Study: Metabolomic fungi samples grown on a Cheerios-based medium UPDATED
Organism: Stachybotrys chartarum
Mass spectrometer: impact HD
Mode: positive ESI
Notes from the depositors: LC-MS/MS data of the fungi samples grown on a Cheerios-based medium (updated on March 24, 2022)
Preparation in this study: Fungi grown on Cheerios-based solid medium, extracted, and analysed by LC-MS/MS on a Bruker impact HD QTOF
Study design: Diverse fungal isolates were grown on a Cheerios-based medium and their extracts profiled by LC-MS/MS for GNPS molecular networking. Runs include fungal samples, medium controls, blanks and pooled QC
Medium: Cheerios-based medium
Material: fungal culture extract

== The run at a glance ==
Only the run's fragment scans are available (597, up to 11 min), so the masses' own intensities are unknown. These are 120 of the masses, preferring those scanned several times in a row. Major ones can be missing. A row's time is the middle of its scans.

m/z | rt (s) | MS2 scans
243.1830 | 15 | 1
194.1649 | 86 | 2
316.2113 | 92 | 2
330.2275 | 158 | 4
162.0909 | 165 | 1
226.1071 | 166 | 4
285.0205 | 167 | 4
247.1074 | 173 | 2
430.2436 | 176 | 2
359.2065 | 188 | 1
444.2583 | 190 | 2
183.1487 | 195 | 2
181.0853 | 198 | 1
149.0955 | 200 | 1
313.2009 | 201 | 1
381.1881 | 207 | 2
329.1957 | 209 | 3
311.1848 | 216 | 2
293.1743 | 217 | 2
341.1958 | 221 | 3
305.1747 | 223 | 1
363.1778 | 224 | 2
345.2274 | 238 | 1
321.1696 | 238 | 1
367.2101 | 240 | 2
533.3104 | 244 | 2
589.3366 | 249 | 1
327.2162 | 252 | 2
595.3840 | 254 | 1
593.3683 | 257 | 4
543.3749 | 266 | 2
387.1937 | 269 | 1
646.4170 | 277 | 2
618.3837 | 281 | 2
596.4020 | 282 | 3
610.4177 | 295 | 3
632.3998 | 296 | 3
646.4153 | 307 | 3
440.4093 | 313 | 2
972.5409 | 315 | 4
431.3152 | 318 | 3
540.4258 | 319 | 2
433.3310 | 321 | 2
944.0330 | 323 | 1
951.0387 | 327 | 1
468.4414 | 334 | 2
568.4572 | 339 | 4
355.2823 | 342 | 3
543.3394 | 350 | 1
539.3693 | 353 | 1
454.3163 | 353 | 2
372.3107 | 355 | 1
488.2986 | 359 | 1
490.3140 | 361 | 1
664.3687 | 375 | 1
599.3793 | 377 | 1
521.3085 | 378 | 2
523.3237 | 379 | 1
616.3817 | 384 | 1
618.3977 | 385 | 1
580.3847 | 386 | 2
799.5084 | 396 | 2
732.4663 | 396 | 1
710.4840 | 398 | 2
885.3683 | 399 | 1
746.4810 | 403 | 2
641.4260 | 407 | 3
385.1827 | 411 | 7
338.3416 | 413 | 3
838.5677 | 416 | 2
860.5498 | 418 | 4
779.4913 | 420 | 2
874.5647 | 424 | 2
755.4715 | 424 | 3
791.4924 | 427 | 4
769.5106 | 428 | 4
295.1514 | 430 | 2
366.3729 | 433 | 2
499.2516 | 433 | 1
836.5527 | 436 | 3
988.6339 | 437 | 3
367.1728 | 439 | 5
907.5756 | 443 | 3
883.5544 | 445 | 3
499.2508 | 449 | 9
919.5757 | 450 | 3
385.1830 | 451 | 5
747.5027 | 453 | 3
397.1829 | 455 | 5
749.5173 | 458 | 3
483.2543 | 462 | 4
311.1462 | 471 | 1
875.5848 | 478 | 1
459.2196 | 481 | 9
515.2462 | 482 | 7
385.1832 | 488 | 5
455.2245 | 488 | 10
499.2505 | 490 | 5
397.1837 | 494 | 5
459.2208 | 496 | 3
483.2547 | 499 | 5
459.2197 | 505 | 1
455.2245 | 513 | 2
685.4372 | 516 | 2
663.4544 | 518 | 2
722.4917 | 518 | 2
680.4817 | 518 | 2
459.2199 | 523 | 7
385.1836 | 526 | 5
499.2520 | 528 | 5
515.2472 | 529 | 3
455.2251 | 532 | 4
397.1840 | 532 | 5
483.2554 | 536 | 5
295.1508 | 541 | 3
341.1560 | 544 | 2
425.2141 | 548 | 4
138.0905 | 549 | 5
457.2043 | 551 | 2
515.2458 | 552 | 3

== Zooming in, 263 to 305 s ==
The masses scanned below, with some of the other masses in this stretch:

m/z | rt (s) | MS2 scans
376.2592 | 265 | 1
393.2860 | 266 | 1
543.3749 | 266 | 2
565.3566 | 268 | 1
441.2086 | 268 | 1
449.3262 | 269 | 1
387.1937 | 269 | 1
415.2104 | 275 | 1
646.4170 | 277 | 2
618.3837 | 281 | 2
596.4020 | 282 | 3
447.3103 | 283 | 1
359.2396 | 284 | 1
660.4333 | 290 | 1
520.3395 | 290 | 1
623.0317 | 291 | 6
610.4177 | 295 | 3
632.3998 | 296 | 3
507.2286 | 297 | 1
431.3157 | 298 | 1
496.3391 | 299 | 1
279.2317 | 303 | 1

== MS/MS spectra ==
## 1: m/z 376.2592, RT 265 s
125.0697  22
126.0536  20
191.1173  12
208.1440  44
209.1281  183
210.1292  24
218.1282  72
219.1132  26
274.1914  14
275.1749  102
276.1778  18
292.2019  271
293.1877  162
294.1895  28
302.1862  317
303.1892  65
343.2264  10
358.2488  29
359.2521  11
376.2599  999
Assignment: [M+H]+ of C21H33N3O3, probably CC(C)(C)C(=O)Nc1cc(NC(=O)C(C)(C)C)cc(NC(=O)C(C)(C)C)c1. Confidence 0.71. Likely class: Benzene and substituted derivatives.
Annotated peaks: 125.0697 C6H9N2O+; 126.0536 C6H8NO2+; 208.1440 C11H18N3O+; 209.1281 C11H17N2O2+; 218.1282 C12H16N3O+; 219.1132 C12H15N2O2+; 274.1914 C16H24N3O+; 275.1749 C16H23N2O2+ (piece *c1cc(NC(=O)C(C)(C)C)cc(NC(=O)C(C)(C)C)c1); 292.2019 C16H26N3O2+ (piece *Nc1cc(NC(=O)C(C)(C)C)cc(NC(=O)C(C)(C)C)c1); 302.1862 C17H24N3O2+ (loss of C4H10O); 358.2488 C21H32N3O2+ (loss of H2O); 376.2599 C21H34N3O3+ (precursor)
Possible structures for C21H33N3O3 [M+H]+ (probability): CC(C)(C)C(=O)Nc1cc(NC(=O)C(C)(C)C)cc(NC(=O)C(C)(C)C)c1 (0.71); none of these (0.29)

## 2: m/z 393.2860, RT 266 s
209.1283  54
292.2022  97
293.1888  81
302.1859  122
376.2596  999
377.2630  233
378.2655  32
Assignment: Appears at about the same time as scan 1, and together they fit one molecule, C21H33N3O3, as [M+H]+ there and [M+NH4]+ here. [M+NH4]+ of C21H33N3O3; best candidate, uncertain: CC(C)(C)C(=O)Nc1cc(NC(=O)C(C)(C)C)cc(NC(=O)C(C)(C)C)c1. Confidence 0.67. Likely class: Benzene and substituted derivatives.
Annotated peaks: 209.1283 C11H17N2O2+; 292.2022 C16H26N3O2+; 302.1859 C19H26O3+•; 376.2596 C21H34N3O3+ (loss of NH3)
Possible structures for C21H33N3O3 [M+NH4]+ (probability): CC(C)(C)C(=O)Nc1cc(NC(=O)C(C)(C)C)cc(NC(=O)C(C)(C)C)c1 (0.67); N-[3,5-bis(2-methylbutanoylamino)phenyl]-2-methylbutanamide, CCC(C)C(=O)Nc1cc(NC(=O)C(C)CC)cc(NC(=O)C(C)CC)c1 (0.05); none of these (0.28)

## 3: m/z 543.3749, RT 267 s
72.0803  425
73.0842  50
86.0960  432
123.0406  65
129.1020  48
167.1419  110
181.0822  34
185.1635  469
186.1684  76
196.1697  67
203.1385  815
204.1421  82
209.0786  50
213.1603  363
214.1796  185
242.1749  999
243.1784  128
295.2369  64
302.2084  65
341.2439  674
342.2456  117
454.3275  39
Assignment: Likely formula C27H50N4O7 ([M+H]+, ion C27H51N4O7+). Confidence 0.99.
Annotated peaks: 72.0803 C4H10N+; 86.0960 C5H12N+; 129.1020 C6H13N2O+; 167.1419 C11H19O+; 185.1635 C10H21N2O+; 196.1697 C12H22NO+; 203.1385 C9H19N2O3+; 213.1603 C11H21N2O2+; 214.1796 C12H24NO2+; 242.1749 C13H24NO3+; 295.2369 C17H31N2O2+; 341.2439 C18H33N2O4+

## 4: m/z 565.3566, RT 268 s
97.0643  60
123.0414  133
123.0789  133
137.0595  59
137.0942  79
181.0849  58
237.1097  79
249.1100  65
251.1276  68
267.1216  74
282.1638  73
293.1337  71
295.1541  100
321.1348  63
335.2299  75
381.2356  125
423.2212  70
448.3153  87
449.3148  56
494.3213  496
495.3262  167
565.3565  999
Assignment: Elutes with scan 3, and together they fit one molecule, C27H50N4O7, as [M+H]+ there and [M+Na]+ here. That would make the ion C27H50N4NaO7+.
Annotated peaks: 97.0643 C6H9O+; 137.0595 C8H9O2+; 137.0942 C7H14NaO+; 181.0849 C10H13O3+; 282.1638 C10H24N3O6+; 423.2212 C18H32N4NaO6+; 449.3148 C26H43NO5+•; 565.3565 C27H50N4NaO7+ (precursor)

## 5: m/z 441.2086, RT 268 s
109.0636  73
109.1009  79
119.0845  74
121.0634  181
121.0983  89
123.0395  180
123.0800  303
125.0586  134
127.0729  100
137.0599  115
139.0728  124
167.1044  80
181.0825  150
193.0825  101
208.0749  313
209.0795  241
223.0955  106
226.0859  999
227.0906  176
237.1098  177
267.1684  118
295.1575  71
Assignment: By mass alone: 109.1009 C8H13+.

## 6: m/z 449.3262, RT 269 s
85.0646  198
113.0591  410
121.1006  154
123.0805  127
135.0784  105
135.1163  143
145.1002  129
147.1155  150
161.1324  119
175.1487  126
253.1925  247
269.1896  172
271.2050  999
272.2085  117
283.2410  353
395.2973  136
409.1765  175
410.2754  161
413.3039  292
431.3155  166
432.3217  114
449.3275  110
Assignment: Likely formula C27H44O5 ([M+H]+, ion C27H45O5+). Confidence 0.86.
Annotated peaks: 85.0646 C5H9O+; 113.0591 C6H9O2+; 121.1006 C9H13+; 135.1163 C10H15+; 145.1002 C11H13+; 147.1155 C11H15+; 161.1324 C12H17+; 175.1487 C13H19+; 271.2050 C19H27O+; 283.2410 C21H31+; 413.3039 C27H41O3+ (loss of 2 H2O); 431.3155 C27H43O4+ (loss of H2O); 432.3217 C27H44O4+•; 449.3275 C27H45O5+ (precursor)

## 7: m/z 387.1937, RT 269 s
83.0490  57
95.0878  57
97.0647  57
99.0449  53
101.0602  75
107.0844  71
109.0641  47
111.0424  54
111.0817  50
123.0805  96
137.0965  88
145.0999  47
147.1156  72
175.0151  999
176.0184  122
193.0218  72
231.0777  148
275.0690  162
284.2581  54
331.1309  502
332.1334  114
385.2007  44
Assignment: Best ion formula, uncertain: C19H32O6P+. Confidence 0.66.
Annotated peaks: 83.0490 C5H7O+; 97.0647 C6H9O+; 99.0449 C5H7O2+; 101.0602 C5H9O2+; 107.0844 C8H11+; 109.0641 C7H9O+; 137.0965 C9H13O+; 145.0999 C11H13+; 147.1156 C11H15+; 175.0151 C6H8O4P+; 231.0777 C10H16O4P+; 275.0690 C11H16O6P+; 331.1309 C15H24O6P+ (loss of C4H8)
Possible structures for C19H31O6P [M+H]+ (probability): CC(C)(C)c1ccc(OP2(=O)OCC(CO)(CO)CO2)c(C(C)(C)C)c1 (in silico) (0.18); none of these (0.82)

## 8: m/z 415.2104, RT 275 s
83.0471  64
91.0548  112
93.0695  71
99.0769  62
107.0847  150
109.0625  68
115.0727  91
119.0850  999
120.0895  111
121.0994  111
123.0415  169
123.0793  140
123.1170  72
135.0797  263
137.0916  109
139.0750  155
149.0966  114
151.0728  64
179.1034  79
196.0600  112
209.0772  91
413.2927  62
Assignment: Best ion formula, uncertain: C24H31O6+. Confidence 0.80.
Annotated peaks: 91.0548 C7H7+; 93.0695 C7H9+; 107.0847 C8H11+; 119.0850 C9H11+; 123.1170 C9H15+; 135.0797 C9H11O+; 139.0750 C8H11O2+; 149.0966 C10H13O+
Possible structures for C24H32O7 [M+H-H2O]+ (probability): COCC(Cc1ccc(OC)c(OC)c1)C(COC)Cc1cc(OC)c2c(c1)OCO2 (0.14); none of these (0.86)

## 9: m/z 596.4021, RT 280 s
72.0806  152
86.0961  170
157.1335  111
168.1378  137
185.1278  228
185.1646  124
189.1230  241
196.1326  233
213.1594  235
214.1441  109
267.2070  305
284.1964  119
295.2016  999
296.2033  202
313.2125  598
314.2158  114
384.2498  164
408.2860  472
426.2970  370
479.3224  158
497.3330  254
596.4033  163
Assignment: Likely formula C30H53N5O7 ([M+H]+, ion C30H54N5O7+). Confidence 0.97. Likely class: Peptidomimetics.
Annotated peaks: 72.0806 C4H10N+; 86.0961 C5H12N+; 157.1335 C8H17N2O+; 168.1378 C10H18NO+; 185.1278 C9H17N2O2+; 185.1646 C10H21N2O+; 189.1230 C8H17N2O3+; 196.1326 C11H18NO2+; 213.1594 C11H21N2O2+; 214.1441 C11H20NO3+; 267.2070 C15H27N2O2+; 284.1964 C14H26N3O3+; 295.2016 C16H27N2O3+; 313.2125 C16H29N2O4+; 384.2498 C19H34N3O5+; 479.3224 C25H43N4O5+; 497.3330 C25H45N4O6+ (loss of C5H9NO); 596.4033 C30H54N5O7+ (precursor)
Possible structures for C30H53N5O7 [M+H]+ (probability): Isariin B, CCCCCCC1CC(=O)NCC(=O)NC(C(C)C)C(=O)NC(CC(C)C)C(=O)NC(C)C(=O)NC(C(C)C)C(=O)O1 (0.29); CCCCC(C)C1CC(=O)NCC(=O)NC(C(C)C)C(=O)NC(CC(C)C)C(=O)NC(C)C(=O)NC(C(C)C)C(=O)O1 (0.19); none of these (0.52)

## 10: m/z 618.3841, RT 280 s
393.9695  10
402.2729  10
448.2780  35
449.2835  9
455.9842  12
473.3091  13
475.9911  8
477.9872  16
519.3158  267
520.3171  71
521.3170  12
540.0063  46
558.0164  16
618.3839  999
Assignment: Appears at about the same time as scan 9, and the two masses fit one molecule, C30H53N5O7, as [M+H]+ there and [M+Na]+ here. So this ion is probably C30H53N5NaO7+.
Possible structures for C30H53N5O7 [M+Na]+ (probability): Isariin B, CCCCCCC1CC(=O)NCC(=O)NC(C(C)C)C(=O)NC(CC(C)C)C(=O)NC(C)C(=O)NC(C(C)C)C(=O)O1 (0.18); CCCCC(C)C1CC(=O)NCC(=O)NC(C(C)C)C(=O)NC(CC(C)C)C(=O)NC(C)C(=O)NC(C(C)C)C(=O)O1 (0.10); none of these (0.72)

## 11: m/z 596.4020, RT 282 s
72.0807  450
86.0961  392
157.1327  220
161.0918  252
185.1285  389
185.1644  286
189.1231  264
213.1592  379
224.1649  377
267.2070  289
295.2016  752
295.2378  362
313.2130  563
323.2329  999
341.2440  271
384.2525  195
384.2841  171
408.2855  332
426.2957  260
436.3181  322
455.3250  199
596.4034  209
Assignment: Likely formula C30H53N5O7 ([M+H]+, ion C30H54N5O7+). Confidence 0.93. Likely class: Peptidomimetics.
Annotated peaks: 72.0807 C4H10N+; 86.0961 C5H12N+; 157.1327 C8H17N2O+; 161.0918 C6H13N2O3+; 185.1285 C9H17N2O2+; 185.1644 C10H21N2O+; 189.1231 C8H17N2O3+; 213.1592 C11H21N2O2+; 224.1649 C13H22NO2+; 267.2070 C15H27N2O2+; 295.2016 C16H27N2O3+; 295.2378 C17H31N2O2+; 313.2130 C16H29N2O4+; 323.2329 C18H31N2O3+; 341.2440 C18H33N2O4+; 384.2525 C21H36O6+•; 384.2841 C20H38N3O4+; 408.2855 C22H38N3O4+; 426.2957 C22H40N3O5+; 596.4034 C30H54N5O7+ (precursor)

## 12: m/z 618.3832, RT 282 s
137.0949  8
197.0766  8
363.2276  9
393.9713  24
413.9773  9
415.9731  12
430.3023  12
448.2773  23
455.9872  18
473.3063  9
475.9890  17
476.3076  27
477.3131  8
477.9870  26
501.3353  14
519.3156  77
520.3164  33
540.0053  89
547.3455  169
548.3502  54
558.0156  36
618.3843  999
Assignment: Appears at about the same time as scan 9, and the two masses fit one molecule, C30H53N5O7, as [M+H]+ there and [M+Na]+ here. The ion is then C30H53N5NaO7+.
Annotated peaks: 137.0949 C9H13O+; 618.3843 C30H53N5NaO7+ (precursor)
Possible structures for C30H53N5O7 [M+Na]+ (probability): Isariin B, CCCCCCC1CC(=O)NCC(=O)NC(C(C)C)C(=O)NC(CC(C)C)C(=O)NC(C)C(=O)NC(C(C)C)C(=O)O1 (0.13); CCCCC(C)C1CC(=O)NCC(=O)NC(C(C)C)C(=O)NC(CC(C)C)C(=O)NC(C)C(=O)NC(C(C)C)C(=O)O1 (0.07); none of these (0.80)

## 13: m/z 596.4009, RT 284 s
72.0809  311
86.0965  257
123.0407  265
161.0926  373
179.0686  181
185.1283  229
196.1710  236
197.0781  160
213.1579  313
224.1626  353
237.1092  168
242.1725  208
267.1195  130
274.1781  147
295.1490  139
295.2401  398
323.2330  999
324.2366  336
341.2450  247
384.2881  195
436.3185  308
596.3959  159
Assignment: Best ion formula, uncertain: C30H54N5O7+. Confidence 0.59.
Annotated peaks: 72.0809 C4H10N+; 86.0965 C5H12N+; 161.0926 C6H13N2O3+; 185.1283 C9H17N2O2+; 197.0781 C8H11N3O3+•; 237.1092 C8H17N2O6+; 267.1195 C9H19N2O7+; 295.2401 C22H31+; 323.2330 C18H31N2O3+; 384.2881 C25H38NO2+; 596.3959 C30H54N5O7+ (precursor)
Possible structures for C30H53N5O7 [M+H]+ (probability): Isariin B, CCCCCCC1CC(=O)NCC(=O)NC(C(C)C)C(=O)NC(CC(C)C)C(=O)NC(C)C(=O)NC(C(C)C)C(=O)O1 (0.27); CCCCC(C)C1CC(=O)NCC(=O)NC(C(C)C)C(=O)NC(CC(C)C)C(=O)NC(C)C(=O)NC(C(C)C)C(=O)O1 (0.15); emericellamide D, CCCCCCC(C)C1CC(=O)NCC(=O)NC(C(C)C)C(=O)NC(CC(C)C)C(=O)NC(C)C(=O)NC(C)C(=O)O1 (0.06); emericellamide C, CCCCCCCC1OC(=O)C(C)NC(=O)C(C)NC(=O)C(CC(C)C)NC(=O)C(C(C)C)NC(=O)CNC(=O)C1C (0.06); none of these (0.46)

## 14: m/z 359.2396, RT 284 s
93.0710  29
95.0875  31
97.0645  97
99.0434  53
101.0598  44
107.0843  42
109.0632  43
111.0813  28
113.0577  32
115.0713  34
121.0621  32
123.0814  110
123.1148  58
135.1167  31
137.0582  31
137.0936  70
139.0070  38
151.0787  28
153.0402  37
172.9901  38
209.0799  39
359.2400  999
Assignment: By mass alone: 135.1167 C10H15+, 111.0813 C7H11O+.

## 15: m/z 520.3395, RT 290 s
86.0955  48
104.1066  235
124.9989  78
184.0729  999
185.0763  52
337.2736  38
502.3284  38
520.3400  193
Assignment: LPC 18:2, C26H50NO7P, [M+H]+; lysophosphatidylcholine by its class-specific fragments. The chain is known only by its carbons and double bonds.
Annotated peaks: 86.0955 C5H12N+; 104.1066 C5H14NO+; 124.9989 C2H6O4P+; 184.0729 C5H15NO4P+; 520.3400 C26H51NO7P+ (precursor)

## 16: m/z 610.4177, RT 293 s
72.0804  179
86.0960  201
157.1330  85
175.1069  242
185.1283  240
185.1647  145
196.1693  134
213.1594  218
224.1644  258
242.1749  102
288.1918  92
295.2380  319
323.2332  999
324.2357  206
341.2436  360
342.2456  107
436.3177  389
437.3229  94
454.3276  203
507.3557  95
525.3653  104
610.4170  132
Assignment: Likely formula C31H55N5O7 ([M+H]+, ion C31H56N5O7+). Confidence 0.98. Likely class: Peptidomimetics.
Annotated peaks: 72.0804 C4H10N+; 86.0960 C5H12N+; 157.1330 C8H17N2O+; 175.1069 C7H15N2O3+; 185.1283 C9H17N2O2+; 185.1647 C10H21N2O+; 196.1693 C12H22NO+; 213.1594 C11H21N2O2+; 224.1644 C13H22NO2+; 242.1749 C13H24NO3+; 288.1918 C13H26N3O4+; 295.2380 C17H31N2O2+; 323.2332 C18H31N2O3+; 341.2436 C18H33N2O4+; 525.3653 C27H49N4O6+ (loss of C4H7NO); 610.4170 C31H56N5O7+ (precursor)

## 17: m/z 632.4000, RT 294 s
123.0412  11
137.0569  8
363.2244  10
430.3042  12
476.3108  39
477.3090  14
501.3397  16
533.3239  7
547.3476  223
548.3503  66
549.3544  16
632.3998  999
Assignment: Elutes with scan 16, and together they fit one molecule, C31H55N5O7, as [M+H]+ there and [M+Na]+ here. That would make the ion C31H55N5NaO7+.

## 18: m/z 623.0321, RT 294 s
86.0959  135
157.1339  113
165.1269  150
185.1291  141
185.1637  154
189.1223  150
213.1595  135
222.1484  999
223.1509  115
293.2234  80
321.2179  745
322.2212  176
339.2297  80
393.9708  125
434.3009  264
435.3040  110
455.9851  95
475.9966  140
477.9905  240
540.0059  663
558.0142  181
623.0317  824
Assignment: By mass alone: 157.1339 C8H17N2O+, 86.0959 C5H12N+.

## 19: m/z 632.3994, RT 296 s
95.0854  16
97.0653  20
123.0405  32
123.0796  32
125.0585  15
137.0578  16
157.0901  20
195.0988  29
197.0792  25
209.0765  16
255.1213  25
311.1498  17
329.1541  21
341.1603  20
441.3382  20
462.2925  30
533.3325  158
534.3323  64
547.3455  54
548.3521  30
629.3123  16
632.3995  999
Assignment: Elutes with scan 16, and the two masses fit one molecule, C31H55N5O7, as [M+H]+ there and [M+Na]+ here. That would make the ion C31H55N5NaO7+.
Annotated peaks: 95.0854 C7H11+; 97.0653 C6H9O+; 125.0585 C7H9O2+; 137.0578 C6H10NaO2+; 195.0988 C9H16NaO3+; 632.3995 C31H55N5NaO7+ (precursor)

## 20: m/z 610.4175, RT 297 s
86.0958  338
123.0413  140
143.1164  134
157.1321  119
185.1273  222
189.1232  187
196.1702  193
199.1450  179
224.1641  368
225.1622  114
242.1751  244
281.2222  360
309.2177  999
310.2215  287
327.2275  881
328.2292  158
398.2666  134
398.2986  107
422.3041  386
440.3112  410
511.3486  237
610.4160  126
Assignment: Likely formula C31H55N5O7 ([M+H]+, ion C31H56N5O7+). Confidence 0.78.
Annotated peaks: 86.0958 C5H12N+; 185.1273 C9H17N2O2+; 189.1232 C8H17N2O3+; 196.1702 C12H22NO+; 199.1450 C10H19N2O2+; 224.1641 C13H22NO2+; 225.1622 C17H21+; 242.1751 C13H24NO3+; 281.2222 C16H29N2O2+; 309.2177 C17H29N2O3+; 327.2275 C17H31N2O4+; 398.2666 C20H36N3O5+; 422.3041 C28H40NO2+; 440.3112 C23H42N3O5+; 511.3486 C26H47N4O6+ (loss of C5H9NO); 610.4160 C31H56N5O7+ (precursor)
Possible structures for C31H55N5O7 [M+H]+ (probability): CCCCCCCC1CC(=O)NCC(=O)NC(C(C)C)C(=O)NC(CC(C)C)C(=O)NC(C)C(=O)NC(C(C)C)C(=O)O1 (0.21); CCCCCC(C)C1CC(=O)NCC(=O)NC(C(C)C)C(=O)NC(CC(C)C)C(=O)NC(C)C(=O)NC(C(C)C)C(=O)O1 (in silico) (0.03); none of these (0.76)

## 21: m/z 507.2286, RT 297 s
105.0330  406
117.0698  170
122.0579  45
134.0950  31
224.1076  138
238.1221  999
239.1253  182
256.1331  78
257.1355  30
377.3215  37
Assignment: [M+H]+ of Asperphenamate (C32H30N2O4); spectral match. O=C(NC(COC(=O)C(Cc1ccccc1)NC(=O)c1ccccc1)Cc1ccccc1)c1ccccc1. Belongs to Carboxylic acids and derivatives.
Annotated peaks: 105.0330 C7H5O+ benzoyl; 117.0698 C9H9+; 134.0950 C9H12N+; 224.1076 C15H14NO+ (piece *C(Cc1ccccc1)NC(=O)c1ccccc1); 238.1221 C16H16NO+ (piece *CC(Cc1ccccc1)NC(=O)c1ccccc1); 256.1331 C16H18NO2+

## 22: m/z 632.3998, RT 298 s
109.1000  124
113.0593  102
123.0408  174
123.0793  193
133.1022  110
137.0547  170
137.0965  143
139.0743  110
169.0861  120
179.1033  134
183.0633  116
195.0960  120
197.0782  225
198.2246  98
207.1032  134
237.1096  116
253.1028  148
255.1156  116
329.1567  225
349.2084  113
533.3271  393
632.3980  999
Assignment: Comes out with scan 16, and together they fit one molecule, C31H55N5O7, as [M+H]+ there and [M+Na]+ here. The ion is then C31H55N5NaO7+.
Annotated peaks: 109.1000 C8H13+; 113.0593 C6H9O2+; 137.0547 C3H9N2O4+; 137.0965 C9H13O+; 139.0743 C8H11O2+; 169.0861 C9H13O3+; 207.1032 C15H13N+•; 533.3271 C26H46N4NaO6+ (loss of C5H9NO); 632.3980 C31H55N5NaO7+ (precursor)

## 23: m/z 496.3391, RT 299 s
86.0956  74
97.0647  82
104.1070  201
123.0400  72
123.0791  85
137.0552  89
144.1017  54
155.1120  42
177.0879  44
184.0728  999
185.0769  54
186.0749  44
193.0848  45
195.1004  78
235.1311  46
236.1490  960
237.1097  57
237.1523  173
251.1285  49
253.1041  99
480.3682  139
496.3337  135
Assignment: lysophosphatidylcholine; LPC 16:0; C24H50NO7P; [M+H]+.
Annotated peaks: 86.0956 C5H12N+; 97.0647 C6H9O+; 104.1070 C5H14NO+; 144.1017 C7H14NO2+; 184.0728 C5H15NO4P+; 193.0848 C11H13O3+; 195.1004 C11H15O3+; 235.1311 C14H19O3+; 251.1285 C14H19O4+; 496.3337 C24H51NO7P+ (precursor)

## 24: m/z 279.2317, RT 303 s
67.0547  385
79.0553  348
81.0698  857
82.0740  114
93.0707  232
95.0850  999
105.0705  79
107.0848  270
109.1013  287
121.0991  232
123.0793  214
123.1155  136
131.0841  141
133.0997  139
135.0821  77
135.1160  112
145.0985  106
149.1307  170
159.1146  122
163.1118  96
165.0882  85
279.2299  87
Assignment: The ion is C18H31O2+. Confidence 1.00. Likely class: Fatty Acyls.
Annotated peaks: 67.0547 C5H7+; 79.0553 C6H7+; 81.0698 C6H9+; 93.0707 C7H9+; 95.0850 C7H11+; 105.0705 C8H9+; 107.0848 C8H11+; 109.1013 C8H13+; 123.1155 C9H15+; 131.0841 C10H11+; 133.0997 C10H13+; 135.1160 C10H15+; 163.1118 C11H15O+; 279.2299 C18H31O2+ (precursor)

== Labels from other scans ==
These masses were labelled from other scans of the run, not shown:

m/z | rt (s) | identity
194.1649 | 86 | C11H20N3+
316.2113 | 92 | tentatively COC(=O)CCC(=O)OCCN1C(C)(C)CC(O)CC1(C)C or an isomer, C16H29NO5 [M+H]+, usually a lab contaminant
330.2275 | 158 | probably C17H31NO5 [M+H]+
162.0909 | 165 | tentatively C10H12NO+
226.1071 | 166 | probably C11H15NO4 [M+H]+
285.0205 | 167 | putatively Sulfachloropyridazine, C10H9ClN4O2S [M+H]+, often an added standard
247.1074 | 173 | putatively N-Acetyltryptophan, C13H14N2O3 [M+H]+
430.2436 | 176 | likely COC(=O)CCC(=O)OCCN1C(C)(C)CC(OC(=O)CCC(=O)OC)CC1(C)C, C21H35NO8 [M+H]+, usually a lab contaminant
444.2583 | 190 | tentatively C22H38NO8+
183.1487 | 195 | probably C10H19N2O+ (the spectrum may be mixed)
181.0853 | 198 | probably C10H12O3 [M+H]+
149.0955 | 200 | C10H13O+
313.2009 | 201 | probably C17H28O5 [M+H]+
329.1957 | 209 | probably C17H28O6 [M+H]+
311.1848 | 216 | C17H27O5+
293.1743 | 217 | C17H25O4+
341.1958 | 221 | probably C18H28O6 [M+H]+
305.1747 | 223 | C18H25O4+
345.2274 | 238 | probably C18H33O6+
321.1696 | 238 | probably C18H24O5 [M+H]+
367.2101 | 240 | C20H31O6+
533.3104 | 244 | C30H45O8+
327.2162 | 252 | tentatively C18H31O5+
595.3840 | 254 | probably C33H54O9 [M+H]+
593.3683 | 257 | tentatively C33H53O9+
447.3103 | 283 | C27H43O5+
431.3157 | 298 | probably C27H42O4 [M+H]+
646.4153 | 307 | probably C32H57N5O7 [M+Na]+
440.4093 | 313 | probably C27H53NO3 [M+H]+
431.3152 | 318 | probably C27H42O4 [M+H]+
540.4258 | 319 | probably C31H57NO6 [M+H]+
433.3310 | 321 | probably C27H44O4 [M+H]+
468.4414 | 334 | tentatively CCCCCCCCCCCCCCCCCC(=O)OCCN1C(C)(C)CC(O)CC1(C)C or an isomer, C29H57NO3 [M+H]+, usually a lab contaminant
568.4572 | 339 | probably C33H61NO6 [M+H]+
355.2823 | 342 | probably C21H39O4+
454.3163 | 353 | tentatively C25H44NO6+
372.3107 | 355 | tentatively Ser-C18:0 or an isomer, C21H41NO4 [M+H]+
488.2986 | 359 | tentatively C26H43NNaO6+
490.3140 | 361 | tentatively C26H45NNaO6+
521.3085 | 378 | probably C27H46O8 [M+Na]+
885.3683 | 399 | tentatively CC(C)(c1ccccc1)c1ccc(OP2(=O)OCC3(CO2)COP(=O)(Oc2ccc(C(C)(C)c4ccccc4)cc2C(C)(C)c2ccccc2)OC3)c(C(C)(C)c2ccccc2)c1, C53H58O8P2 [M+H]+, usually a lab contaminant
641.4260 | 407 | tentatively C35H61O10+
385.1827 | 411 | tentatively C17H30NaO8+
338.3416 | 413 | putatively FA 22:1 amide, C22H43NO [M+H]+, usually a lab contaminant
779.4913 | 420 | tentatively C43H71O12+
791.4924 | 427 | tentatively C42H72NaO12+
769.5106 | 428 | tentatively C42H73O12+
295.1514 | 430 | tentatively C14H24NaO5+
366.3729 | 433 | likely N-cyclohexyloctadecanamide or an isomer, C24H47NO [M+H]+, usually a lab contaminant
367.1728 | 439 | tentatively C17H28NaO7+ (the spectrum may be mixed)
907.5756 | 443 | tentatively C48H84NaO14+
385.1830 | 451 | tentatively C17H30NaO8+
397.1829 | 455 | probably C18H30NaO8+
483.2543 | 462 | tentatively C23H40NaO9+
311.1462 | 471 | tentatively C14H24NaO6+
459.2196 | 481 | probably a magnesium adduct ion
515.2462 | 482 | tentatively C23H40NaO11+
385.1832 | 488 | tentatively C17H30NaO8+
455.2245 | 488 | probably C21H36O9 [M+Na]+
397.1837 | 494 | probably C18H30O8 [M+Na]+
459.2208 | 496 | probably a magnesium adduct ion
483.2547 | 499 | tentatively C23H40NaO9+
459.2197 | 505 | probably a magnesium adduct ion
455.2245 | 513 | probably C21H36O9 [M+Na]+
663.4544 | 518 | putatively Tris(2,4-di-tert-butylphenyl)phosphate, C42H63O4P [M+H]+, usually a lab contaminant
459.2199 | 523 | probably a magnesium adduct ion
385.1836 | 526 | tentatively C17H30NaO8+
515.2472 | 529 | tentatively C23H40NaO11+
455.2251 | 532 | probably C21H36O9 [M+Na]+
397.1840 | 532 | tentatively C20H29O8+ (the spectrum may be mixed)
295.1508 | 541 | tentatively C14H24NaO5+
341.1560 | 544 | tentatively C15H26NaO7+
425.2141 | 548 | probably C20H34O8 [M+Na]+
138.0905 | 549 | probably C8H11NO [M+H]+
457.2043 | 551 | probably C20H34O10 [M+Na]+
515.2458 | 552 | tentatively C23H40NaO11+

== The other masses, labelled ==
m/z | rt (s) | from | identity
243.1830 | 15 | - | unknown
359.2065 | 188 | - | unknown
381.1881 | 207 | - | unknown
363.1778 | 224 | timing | probably [M+Na]+ of the molecule that gives 341.1958 (C18H28O6)
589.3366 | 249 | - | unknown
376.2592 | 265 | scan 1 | likely CC(C)(C)C(=O)Nc1cc(NC(=O)C(C)(C)C)cc(NC(=O)C(C)(C)C)c1, C21H33N3O3 [M+H]+, usually a lab contaminant
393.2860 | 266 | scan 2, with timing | probably [M+NH4]+ of the molecule that gives 376.2592 (C21H33N3O3), usually a lab contaminant
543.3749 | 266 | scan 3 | probably C27H50N4O7 [M+H]+
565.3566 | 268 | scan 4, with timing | probably [M+Na]+ of the molecule that gives 543.3749 (C27H50N4O7)
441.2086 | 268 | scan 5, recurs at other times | unknown (perhaps background, or a peak's tail)
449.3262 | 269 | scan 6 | probably C27H44O5 [M+H]+
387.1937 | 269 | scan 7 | tentatively C19H32O6P+
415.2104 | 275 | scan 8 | tentatively C24H31O6+
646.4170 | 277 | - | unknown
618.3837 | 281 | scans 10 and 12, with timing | probably [M+Na]+ of the molecule that gives 596.4020 (C30H53N5O7)
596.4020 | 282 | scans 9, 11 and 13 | probably C30H53N5O7 [M+H]+
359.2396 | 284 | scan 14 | unknown
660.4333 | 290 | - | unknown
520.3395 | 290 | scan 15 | LPC 18:2, C26H50NO7P [M+H]+
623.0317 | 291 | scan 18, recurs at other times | unknown (perhaps background, or a peak's tail)
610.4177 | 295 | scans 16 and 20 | probably C31H55N5O7 [M+H]+
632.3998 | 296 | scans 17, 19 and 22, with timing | probably [M+Na]+ of the molecule that gives 610.4177 (C31H55N5O7)
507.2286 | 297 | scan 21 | putatively Asperphenamate, C32H30N2O4 [M+H]+
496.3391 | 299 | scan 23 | LPC 16:0, C24H50NO7P [M+H]+
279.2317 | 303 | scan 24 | C18H31O2+
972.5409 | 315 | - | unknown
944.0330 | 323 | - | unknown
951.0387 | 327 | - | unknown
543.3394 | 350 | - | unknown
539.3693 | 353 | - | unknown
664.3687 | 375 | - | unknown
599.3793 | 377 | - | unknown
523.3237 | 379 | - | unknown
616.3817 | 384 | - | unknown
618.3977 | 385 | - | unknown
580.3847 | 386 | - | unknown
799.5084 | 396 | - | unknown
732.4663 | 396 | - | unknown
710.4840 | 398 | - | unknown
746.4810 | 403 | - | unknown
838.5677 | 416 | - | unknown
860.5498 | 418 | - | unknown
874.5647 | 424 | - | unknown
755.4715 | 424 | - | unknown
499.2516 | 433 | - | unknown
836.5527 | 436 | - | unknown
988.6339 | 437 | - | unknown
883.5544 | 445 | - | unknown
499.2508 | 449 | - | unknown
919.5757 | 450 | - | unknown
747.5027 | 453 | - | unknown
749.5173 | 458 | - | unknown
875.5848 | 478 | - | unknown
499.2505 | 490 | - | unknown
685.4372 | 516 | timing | probably [M+Na]+ of the molecule that gives 663.4544 (putatively Tris(2,4-di-tert-butylphenyl)phosphate), usually a lab contaminant
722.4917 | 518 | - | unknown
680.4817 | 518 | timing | probably [M+NH4]+ of the molecule that gives 663.4544 (putatively Tris(2,4-di-tert-butylphenyl)phosphate), usually a lab contaminant
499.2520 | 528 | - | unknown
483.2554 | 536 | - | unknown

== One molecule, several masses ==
- At 221 s, 2 masses probably come from one molecule, C18H28O6: 341.1958 [M+H]+ and 363.1778 [M+Na]+.
- At 265 s, 2 masses probably come from one molecule, likely CC(C)(C)C(=O)Nc1cc(NC(=O)C(C)(C)C)cc(NC(=O)C(C)(C)C)c1 (C21H33N3O3), usually a lab contaminant: 376.2592 [M+H]+ and 393.2860 [M+NH4]+.
- At 266 s, 2 masses probably come from one molecule, C27H50N4O7: 543.3749 [M+H]+ and 565.3566 [M+Na]+.
- At 282 s, 2 masses probably come from one molecule, C30H53N5O7: 596.4020 [M+H]+ and 618.3837 [M+Na]+.
- At 295 s, 2 masses probably come from one molecule, C31H55N5O7: 610.4177 [M+H]+ and 632.3998 [M+Na]+.
- At 518 s, 3 masses probably come from one molecule, putatively Tris(2,4-di-tert-butylphenyl)phosphate (C42H63O4P), usually a lab contaminant: 663.4544 [M+H]+, 685.4372 [M+Na]+ and 680.4817 [M+NH4]+.